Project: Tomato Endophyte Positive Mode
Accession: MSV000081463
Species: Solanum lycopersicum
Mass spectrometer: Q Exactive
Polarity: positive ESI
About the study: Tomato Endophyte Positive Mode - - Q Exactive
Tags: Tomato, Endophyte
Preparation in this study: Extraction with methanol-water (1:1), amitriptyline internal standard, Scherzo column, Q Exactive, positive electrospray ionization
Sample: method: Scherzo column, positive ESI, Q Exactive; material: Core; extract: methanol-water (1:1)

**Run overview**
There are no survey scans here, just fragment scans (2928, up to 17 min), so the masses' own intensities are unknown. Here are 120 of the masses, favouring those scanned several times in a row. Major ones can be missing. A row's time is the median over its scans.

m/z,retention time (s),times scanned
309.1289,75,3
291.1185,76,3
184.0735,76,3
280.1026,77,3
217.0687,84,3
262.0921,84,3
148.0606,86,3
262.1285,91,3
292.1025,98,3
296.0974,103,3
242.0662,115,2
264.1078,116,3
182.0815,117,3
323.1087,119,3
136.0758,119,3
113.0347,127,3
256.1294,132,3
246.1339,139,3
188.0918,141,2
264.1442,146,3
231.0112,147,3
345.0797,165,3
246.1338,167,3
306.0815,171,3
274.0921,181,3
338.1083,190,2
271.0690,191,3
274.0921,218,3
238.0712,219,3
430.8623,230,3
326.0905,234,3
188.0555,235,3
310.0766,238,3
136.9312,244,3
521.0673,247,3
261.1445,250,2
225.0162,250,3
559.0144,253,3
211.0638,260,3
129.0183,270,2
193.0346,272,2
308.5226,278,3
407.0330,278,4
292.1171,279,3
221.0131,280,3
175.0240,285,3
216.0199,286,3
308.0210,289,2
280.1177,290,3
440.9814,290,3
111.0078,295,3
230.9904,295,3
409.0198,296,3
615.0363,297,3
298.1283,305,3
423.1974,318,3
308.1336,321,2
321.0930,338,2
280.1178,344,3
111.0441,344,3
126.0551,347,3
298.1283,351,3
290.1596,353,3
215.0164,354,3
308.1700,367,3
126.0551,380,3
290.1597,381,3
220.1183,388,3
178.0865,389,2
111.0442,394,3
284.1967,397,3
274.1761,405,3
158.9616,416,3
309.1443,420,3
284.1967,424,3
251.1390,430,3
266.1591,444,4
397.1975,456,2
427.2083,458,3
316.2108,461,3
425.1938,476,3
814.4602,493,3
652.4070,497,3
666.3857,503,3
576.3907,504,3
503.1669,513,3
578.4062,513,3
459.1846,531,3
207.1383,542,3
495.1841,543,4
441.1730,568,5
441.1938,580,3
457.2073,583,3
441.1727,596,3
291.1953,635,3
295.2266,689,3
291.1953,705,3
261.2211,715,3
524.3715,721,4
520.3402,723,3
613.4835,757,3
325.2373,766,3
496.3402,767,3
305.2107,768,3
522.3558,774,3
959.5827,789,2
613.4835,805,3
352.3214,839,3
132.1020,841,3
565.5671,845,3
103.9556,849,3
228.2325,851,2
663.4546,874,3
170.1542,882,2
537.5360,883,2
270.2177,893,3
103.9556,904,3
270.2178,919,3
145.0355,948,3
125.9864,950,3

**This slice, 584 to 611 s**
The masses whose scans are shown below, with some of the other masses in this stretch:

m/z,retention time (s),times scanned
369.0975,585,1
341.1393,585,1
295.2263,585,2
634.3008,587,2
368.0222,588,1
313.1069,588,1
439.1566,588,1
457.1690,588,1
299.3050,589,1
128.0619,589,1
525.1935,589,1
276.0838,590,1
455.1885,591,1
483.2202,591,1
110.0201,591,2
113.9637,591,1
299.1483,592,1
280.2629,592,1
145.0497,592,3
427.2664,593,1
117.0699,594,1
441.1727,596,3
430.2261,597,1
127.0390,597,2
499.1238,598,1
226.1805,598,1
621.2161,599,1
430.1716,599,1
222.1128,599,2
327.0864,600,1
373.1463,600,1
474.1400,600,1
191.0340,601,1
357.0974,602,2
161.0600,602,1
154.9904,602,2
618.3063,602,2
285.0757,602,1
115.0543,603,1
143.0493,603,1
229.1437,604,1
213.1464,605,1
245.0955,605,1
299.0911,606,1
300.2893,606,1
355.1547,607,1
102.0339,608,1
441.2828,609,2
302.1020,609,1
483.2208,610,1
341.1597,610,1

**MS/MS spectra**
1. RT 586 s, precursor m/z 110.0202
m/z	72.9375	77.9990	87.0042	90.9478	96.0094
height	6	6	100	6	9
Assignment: Likely inorganic or metal-containing ion. This scan alone may not settle the call.

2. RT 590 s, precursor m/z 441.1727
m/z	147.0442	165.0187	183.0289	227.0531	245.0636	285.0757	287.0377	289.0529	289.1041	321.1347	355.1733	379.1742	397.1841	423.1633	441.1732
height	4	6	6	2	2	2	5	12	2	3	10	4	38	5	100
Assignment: Likely formula C19H30O10 ([M+Na]+, ion C19H30NaO10+).
Assigned peaks: m/z 441.1732 C19H30NaO10+ precursor; m/z 423.1633 C19H28NaO9+ (H2O lost); m/z 397.1841 C18H30NaO8+ (CO2 lost); m/z 379.1742 C18H28NaO7+ (CH2O3 lost); m/z 355.1733 C16H28NaO7+ (C3H2O3 lost); m/z 321.1347 C17H21O6+; m/z 289.1041 C14H18NaO5+; m/z 289.0529 C9H14NaO9+; m/z 287.0377 C9H12NaO9+; m/z 285.0757 C16H13O5+; m/z 245.0636 C8H14NaO7+; m/z 227.0531 C8H12NaO6+; m/z 183.0289 C8H7O5+; m/z 165.0187 C8H5O4+; m/z 147.0442 C9H7O2+
Candidates for C19H30O10 [M+Na]+, with the chance of each: CC(C)C1=CC(OC2OC(COC(=O)CC(=O)O)C(O)C(O)C2O)C(C)(O)CC1 (0.12); C=CC(C)(O)CCC=C(C)COC1OC(COC(=O)CC(=O)O)C(O)C(O)C1O (in silico) (0.08); not listed (0.80)

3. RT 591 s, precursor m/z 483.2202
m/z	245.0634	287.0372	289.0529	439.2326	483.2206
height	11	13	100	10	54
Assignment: Likely formula C22H36O10 ([M+Na]+, ion C22H36NaO10+).
Assigned peaks: m/z 483.2206 C22H36NaO10+ precursor; m/z 439.2326 C21H36NaO8+ (CO2 lost); m/z 289.0529 C9H14NaO9+; m/z 287.0372 C9H12NaO9+; m/z 245.0634 C8H14NaO7+
Candidates for C22H36O10 [M+Na]+, with the chance of each: CC1=C(CCC(C)O)C(C)(C)CC(OC2OC(COC(=O)CC(=O)O)C(O)C(O)C2O)C1 (in silico) (0.08); CC(C=CC1C(C)CC(O)CC1(C)C)OC1OC(COC(=O)CC(=O)O)C(O)C(O)C1O (in silico) (0.05); not listed (0.87)

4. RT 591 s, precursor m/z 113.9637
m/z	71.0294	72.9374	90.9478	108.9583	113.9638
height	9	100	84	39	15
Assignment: Likely iron adduct ion: FeC2H4NO+.

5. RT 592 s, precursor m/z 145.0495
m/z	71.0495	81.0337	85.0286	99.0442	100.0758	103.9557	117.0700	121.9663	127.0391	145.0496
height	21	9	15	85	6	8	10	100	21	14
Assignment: Ion formula C6H9O4+; adduct and structure open.
Assigned peaks: m/z 145.0496 C6H9O4+ precursor; m/z 127.0391 C6H7O3+ (H2O lost); m/z 99.0442 C5H7O2+ (CH2O2 lost); m/z 85.0286 C4H5O2+ (C2H4O2 lost); m/z 81.0337 C5H5O+ (CH2O2 + H2O lost); m/z 71.0495 C4H7O+ (C2H2O3 lost)

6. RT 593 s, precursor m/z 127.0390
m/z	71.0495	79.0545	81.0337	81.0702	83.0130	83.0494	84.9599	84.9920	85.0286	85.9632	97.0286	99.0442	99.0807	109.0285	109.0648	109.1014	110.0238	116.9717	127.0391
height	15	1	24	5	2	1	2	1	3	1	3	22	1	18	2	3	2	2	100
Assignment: Ion formula C6H7O3+; adduct and structure open.
Assigned peaks: m/z 127.0391 C6H7O3+ precursor; m/z 109.0285 C6H5O2+ (H2O lost); m/z 99.0442 C5H7O2+ (CO lost); m/z 97.0286 C5H5O2+ (CH2O lost); m/z 85.0286 C4H5O2+ (C2H2O lost); m/z 84.9920 C3HO3+ (C3H6 lost); m/z 83.0494 C5H7O+ (CO2 lost); m/z 83.0130 C4H3O2+ (C2H4O lost); m/z 81.0337 C5H5O+ (CH2O2 lost); m/z 71.0495 C4H7O+ (C2O2 lost)

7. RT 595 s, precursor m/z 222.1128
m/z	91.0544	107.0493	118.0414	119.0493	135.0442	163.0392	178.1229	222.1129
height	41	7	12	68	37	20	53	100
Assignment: Ion formula C12H16NO3+; adduct and structure open.
Assigned peaks: m/z 222.1129 C12H16NO3+ precursor; m/z 178.1229 C11H16NO+ (CO2 lost); m/z 163.0392 C9H7O3+ (C3H9N lost); m/z 135.0442 C8H7O2+ (C4H9NO lost); m/z 119.0493 C8H7O+; m/z 118.0414 C8H6O+•; m/z 107.0493 C7H7O+; m/z 91.0544 C7H7+

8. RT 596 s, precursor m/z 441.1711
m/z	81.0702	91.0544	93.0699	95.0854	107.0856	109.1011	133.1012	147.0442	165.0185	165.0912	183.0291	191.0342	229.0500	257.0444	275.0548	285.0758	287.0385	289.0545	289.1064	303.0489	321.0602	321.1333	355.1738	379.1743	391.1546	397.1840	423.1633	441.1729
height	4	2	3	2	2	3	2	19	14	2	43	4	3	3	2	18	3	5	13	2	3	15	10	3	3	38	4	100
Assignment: Likely formula C19H30O10 ([M+Na]+, ion C19H30NaO10+). This scan alone may not settle the call.
Assigned peaks: m/z 441.1729 C19H30NaO10+ precursor; m/z 423.1633 C19H28NaO9+ (H2O lost); m/z 397.1840 C18H30NaO8+ (CO2 lost); m/z 379.1743 C18H28NaO7+ (CH2O3 lost); m/z 355.1738 C16H28NaO7+ (C3H2O3 lost); m/z 321.1333 C17H21O6+; m/z 287.0385 C9H12NaO9+; m/z 285.0758 C16H13O5+; m/z 229.0500 C13H9O4+; m/z 191.0342 C10H7O4+; m/z 183.0291 C8H7O5+; m/z 165.0912 C10H13O2+; m/z 165.0185 C8H5O4+; m/z 147.0442 C9H7O2+; m/z 133.1012 C10H13+; m/z 109.1011 C8H13+; m/z 107.0856 C8H11+; m/z 95.0854 C7H11+; m/z 93.0699 C7H9+; m/z 91.0544 C7H7+; m/z 81.0702 C6H9+
Candidates for C19H30O10 [M+Na]+, with the chance of each: CC(C)C1=CC(OC2OC(COC(=O)CC(=O)O)C(O)C(O)C2O)C(C)(O)CC1 (0.12); C=CC(C)(O)CCC=C(C)COC1OC(COC(=O)CC(=O)O)C(O)C(O)C1O (in silico) (0.04); not listed (0.84)

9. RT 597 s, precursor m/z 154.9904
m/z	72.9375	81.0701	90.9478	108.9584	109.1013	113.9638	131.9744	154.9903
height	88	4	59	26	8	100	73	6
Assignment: Likely inorganic or metal-containing ion.

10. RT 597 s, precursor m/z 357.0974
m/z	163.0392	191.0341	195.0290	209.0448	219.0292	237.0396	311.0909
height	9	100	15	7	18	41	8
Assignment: Ion formula C19H17O7+; adduct and structure open.
Assigned peaks: m/z 311.0909 C18H15O5+ (CH2O2 lost); m/z 237.0396 C11H9O6+; m/z 219.0292 C11H7O5+; m/z 209.0448 C10H9O5+; m/z 195.0290 C9H7O5+; m/z 191.0341 C10H7O4+; m/z 163.0392 C9H7O3+

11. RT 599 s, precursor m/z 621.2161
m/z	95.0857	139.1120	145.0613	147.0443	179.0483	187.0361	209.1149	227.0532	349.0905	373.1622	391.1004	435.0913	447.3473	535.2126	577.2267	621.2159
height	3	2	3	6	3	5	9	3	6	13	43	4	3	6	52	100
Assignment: Likely formula C28H38O14 ([M+Na]+, ion C28H38NaO14+).
Assigned peaks: m/z 621.2159 C28H38NaO14+ precursor; m/z 577.2267 C27H38NaO12+ (CO2 lost); m/z 391.1004 C17H20NaO9+; m/z 373.1622 C19H26NaO6+; m/z 349.0905 C15H18NaO8+; m/z 227.0532 C8H12NaO6+; m/z 209.1149 C10H18NaO3+; m/z 187.0361 C9H8NaO3+; m/z 147.0443 C9H7O2+; m/z 139.1120 C9H15O+; m/z 95.0857 C7H11+

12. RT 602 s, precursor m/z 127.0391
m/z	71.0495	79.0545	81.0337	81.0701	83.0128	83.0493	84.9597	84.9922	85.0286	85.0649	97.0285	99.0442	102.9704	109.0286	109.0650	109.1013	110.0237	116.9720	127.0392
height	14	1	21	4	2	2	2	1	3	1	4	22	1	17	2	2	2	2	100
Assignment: Ion formula C6H7O3+; adduct and structure open.
Assigned peaks: m/z 127.0392 C6H7O3+ precursor; m/z 109.0286 C6H5O2+ (H2O lost); m/z 99.0442 C5H7O2+ (CO lost); m/z 97.0285 C5H5O2+ (CH2O lost); m/z 85.0286 C4H5O2+ (C2H2O lost); m/z 84.9922 C3HO3+ (C3H6 lost); m/z 83.0493 C5H7O+ (CO2 lost); m/z 83.0128 C4H3O2+ (C2H4O lost); m/z 81.0337 C5H5O+ (CH2O2 lost); m/z 71.0495 C4H7O+ (C2O2 lost)

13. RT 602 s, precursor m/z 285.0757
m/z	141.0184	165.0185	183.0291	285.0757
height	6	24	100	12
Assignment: Ion formula C16H13O5+; adduct and structure open.
Assigned peaks: m/z 285.0757 C16H13O5+ precursor; m/z 183.0291 C8H7O5+; m/z 165.0185 C8H5O4+; m/z 141.0184 C6H5O4+

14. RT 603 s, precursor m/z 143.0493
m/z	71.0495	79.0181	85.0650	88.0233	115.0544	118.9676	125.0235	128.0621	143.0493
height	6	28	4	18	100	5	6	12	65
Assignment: Ion formula C10H7O+; adduct and structure open.
Assigned peaks: m/z 143.0493 C10H7O+ precursor; m/z 115.0544 C9H7+ (CO lost); m/z 79.0181 C5H3O+ (C5H4 lost)

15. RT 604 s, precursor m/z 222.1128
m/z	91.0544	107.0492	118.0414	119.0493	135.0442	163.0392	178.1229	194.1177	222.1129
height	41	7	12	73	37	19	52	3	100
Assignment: Ion formula C12H16NO3+; adduct and structure open.
Assigned peaks: m/z 222.1129 C12H16NO3+ precursor; m/z 194.1177 C11H16NO2+ (CO lost); m/z 178.1229 C11H16NO+ (CO2 lost); m/z 163.0392 C9H7O3+ (C3H9N lost); m/z 135.0442 C8H7O2+ (C4H9NO lost); m/z 119.0493 C8H7O+; m/z 118.0414 C8H6O+•; m/z 107.0492 C7H7O+; m/z 91.0544 C7H7+

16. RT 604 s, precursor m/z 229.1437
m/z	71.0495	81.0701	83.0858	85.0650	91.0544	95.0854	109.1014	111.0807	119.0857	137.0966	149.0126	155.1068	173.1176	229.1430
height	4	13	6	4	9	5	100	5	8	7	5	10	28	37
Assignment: Likely formula C12H20O4 ([M+H]+, ion C12H21O4+).
Assigned peaks: m/z 229.1430 C12H21O4+ precursor; m/z 173.1176 C9H17O3+ (C3H4O lost); m/z 155.1068 C9H15O2+ (C3H6O2 lost); m/z 137.0966 C9H13O+ (C3H8O3 lost); m/z 119.0857 C9H11+; m/z 111.0807 C7H11O+; m/z 109.1014 C8H13+; m/z 95.0854 C7H11+; m/z 91.0544 C7H7+; m/z 85.0650 C5H9O+; m/z 83.0858 C6H11+; m/z 81.0701 C6H9+; m/z 71.0495 C4H7O+

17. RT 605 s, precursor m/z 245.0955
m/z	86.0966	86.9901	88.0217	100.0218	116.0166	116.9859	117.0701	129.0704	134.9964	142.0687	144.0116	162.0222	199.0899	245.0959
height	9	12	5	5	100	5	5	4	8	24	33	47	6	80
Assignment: Likely formula C10H16N2O3S ([M+H]+, ion C10H17N2O3S+). Class: Carboxylic acids and derivatives.
Assigned peaks: m/z 245.0959 C10H17N2O3S+ precursor; m/z 199.0899 C9H15N2OS+ (CH2O2 lost); m/z 162.0222 C5H8NO3S+ (C5H9N lost); m/z 144.0116 C5H6NO2S+; m/z 142.0687 C7H12NS+; m/z 129.0704 C10H9+; m/z 117.0701 C9H9+; m/z 116.0166 C4H6NOS+; m/z 100.0218 C4H6NS+; m/z 88.0217 C3H6NS+; m/z 86.9901 C3H3OS+; m/z 86.0966 C5H12N+

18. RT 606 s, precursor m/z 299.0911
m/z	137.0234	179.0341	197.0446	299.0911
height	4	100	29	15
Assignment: Ion formula probably C17H15O5+.
Assigned peaks: m/z 299.0911 C17H15O5+ precursor; m/z 197.0446 C9H9O5+; m/z 179.0341 C9H7O4+; m/z 137.0234 C7H5O3+

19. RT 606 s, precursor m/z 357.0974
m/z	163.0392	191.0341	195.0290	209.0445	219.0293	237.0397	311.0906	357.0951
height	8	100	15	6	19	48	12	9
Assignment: Ion formula C19H17O7+; adduct and structure open.
Assigned peaks: m/z 357.0951 C19H17O7+ precursor; m/z 311.0906 C18H15O5+ (CH2O2 lost); m/z 237.0397 C11H9O6+; m/z 219.0293 C11H7O5+; m/z 209.0445 C10H9O5+; m/z 195.0290 C9H7O5+; m/z 191.0341 C10H7O4+; m/z 163.0392 C9H7O3+

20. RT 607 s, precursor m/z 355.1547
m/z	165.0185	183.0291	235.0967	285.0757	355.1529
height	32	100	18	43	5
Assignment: Ion formula C21H23O5+; adduct and structure open. Class: Flavonoids.
Assigned peaks: m/z 355.1529 C21H23O5+ precursor; m/z 285.0757 C16H13O5+ (C5H10 lost); m/z 235.0967 C13H15O4+; m/z 183.0291 C8H7O5+; m/z 165.0185 C8H5O4+

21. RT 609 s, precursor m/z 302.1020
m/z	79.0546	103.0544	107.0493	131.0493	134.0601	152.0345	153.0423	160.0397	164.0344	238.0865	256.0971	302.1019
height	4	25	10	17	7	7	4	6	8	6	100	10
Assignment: Likely formula C16H15NO5 ([M+H]+, ion C16H16NO5+). Class: Carboxylic acids and derivatives.
Assigned peaks: m/z 302.1019 C16H16NO5+ precursor; m/z 256.0971 C15H14NO3+ (CH2O2 lost); m/z 238.0865 C15H12NO2+ (CH2O2 + H2O lost); m/z 164.0344 C8H6NO3+; m/z 160.0397 C9H6NO2+; m/z 152.0345 C7H6NO3+; m/z 134.0601 C8H8NO+; m/z 131.0493 C9H7O+; m/z 107.0493 C7H7O+; m/z 103.0544 C8H7+; m/z 79.0546 C6H7+
Candidates for C16H15NO5 [M+H]+, with the chance of each: O=C(O)c1ccc(O)c(NC(Cc2ccccc2)C(=O)O)c1 (0.14); not listed (0.86)

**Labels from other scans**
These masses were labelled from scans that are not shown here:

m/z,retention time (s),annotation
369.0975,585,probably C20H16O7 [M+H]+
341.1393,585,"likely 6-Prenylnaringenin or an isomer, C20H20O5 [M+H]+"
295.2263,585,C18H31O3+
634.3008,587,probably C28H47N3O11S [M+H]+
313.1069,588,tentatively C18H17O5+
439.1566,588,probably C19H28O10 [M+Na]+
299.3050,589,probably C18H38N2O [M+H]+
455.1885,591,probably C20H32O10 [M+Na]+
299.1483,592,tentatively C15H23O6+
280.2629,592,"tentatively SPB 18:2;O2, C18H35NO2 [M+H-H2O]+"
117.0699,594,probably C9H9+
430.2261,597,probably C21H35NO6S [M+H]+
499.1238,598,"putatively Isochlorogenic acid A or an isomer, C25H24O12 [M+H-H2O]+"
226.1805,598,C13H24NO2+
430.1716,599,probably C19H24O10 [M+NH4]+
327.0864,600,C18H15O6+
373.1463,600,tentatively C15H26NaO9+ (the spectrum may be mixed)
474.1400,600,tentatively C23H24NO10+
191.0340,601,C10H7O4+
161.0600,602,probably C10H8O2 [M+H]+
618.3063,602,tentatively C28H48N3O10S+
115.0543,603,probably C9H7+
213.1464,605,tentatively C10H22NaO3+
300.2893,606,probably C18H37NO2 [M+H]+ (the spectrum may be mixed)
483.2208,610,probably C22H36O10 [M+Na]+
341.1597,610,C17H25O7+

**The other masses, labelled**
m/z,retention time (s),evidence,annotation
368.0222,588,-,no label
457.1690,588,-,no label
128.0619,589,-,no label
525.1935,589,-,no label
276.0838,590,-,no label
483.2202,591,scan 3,probably C22H36O10 [M+Na]+
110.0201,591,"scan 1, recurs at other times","probably an inorganic or metal-containing ion (perhaps background, or a peak's tail)"
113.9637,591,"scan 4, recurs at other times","probably an iron adduct ion (perhaps background, or a peak's tail)"
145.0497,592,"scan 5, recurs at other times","C6H9O4+ (perhaps background, or a peak's tail)"
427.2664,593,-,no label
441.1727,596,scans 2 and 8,probably C19H30O10 [M+Na]+
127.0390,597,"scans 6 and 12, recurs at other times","C6H7O3+ (perhaps background, or a peak's tail)"
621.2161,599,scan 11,probably C28H38O14 [M+Na]+
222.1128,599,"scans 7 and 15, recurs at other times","C12H16NO3+ (perhaps background, or a peak's tail)"
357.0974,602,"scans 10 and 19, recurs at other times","C19H17O7+ (perhaps background, or a peak's tail)"
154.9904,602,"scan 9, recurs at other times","probably an inorganic or metal-containing ion (perhaps background, or a peak's tail)"
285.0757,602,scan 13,C16H13O5+
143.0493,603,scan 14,C10H7O+
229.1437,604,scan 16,probably C12H20O4 [M+H]+
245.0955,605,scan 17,probably C10H16N2O3S [M+H]+
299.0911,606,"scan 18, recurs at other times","tentatively C17H15O5+ (perhaps background, or a peak's tail)"
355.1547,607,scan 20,C21H23O5+
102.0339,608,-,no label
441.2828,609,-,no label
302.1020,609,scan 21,probably C16H15NO5 [M+H]+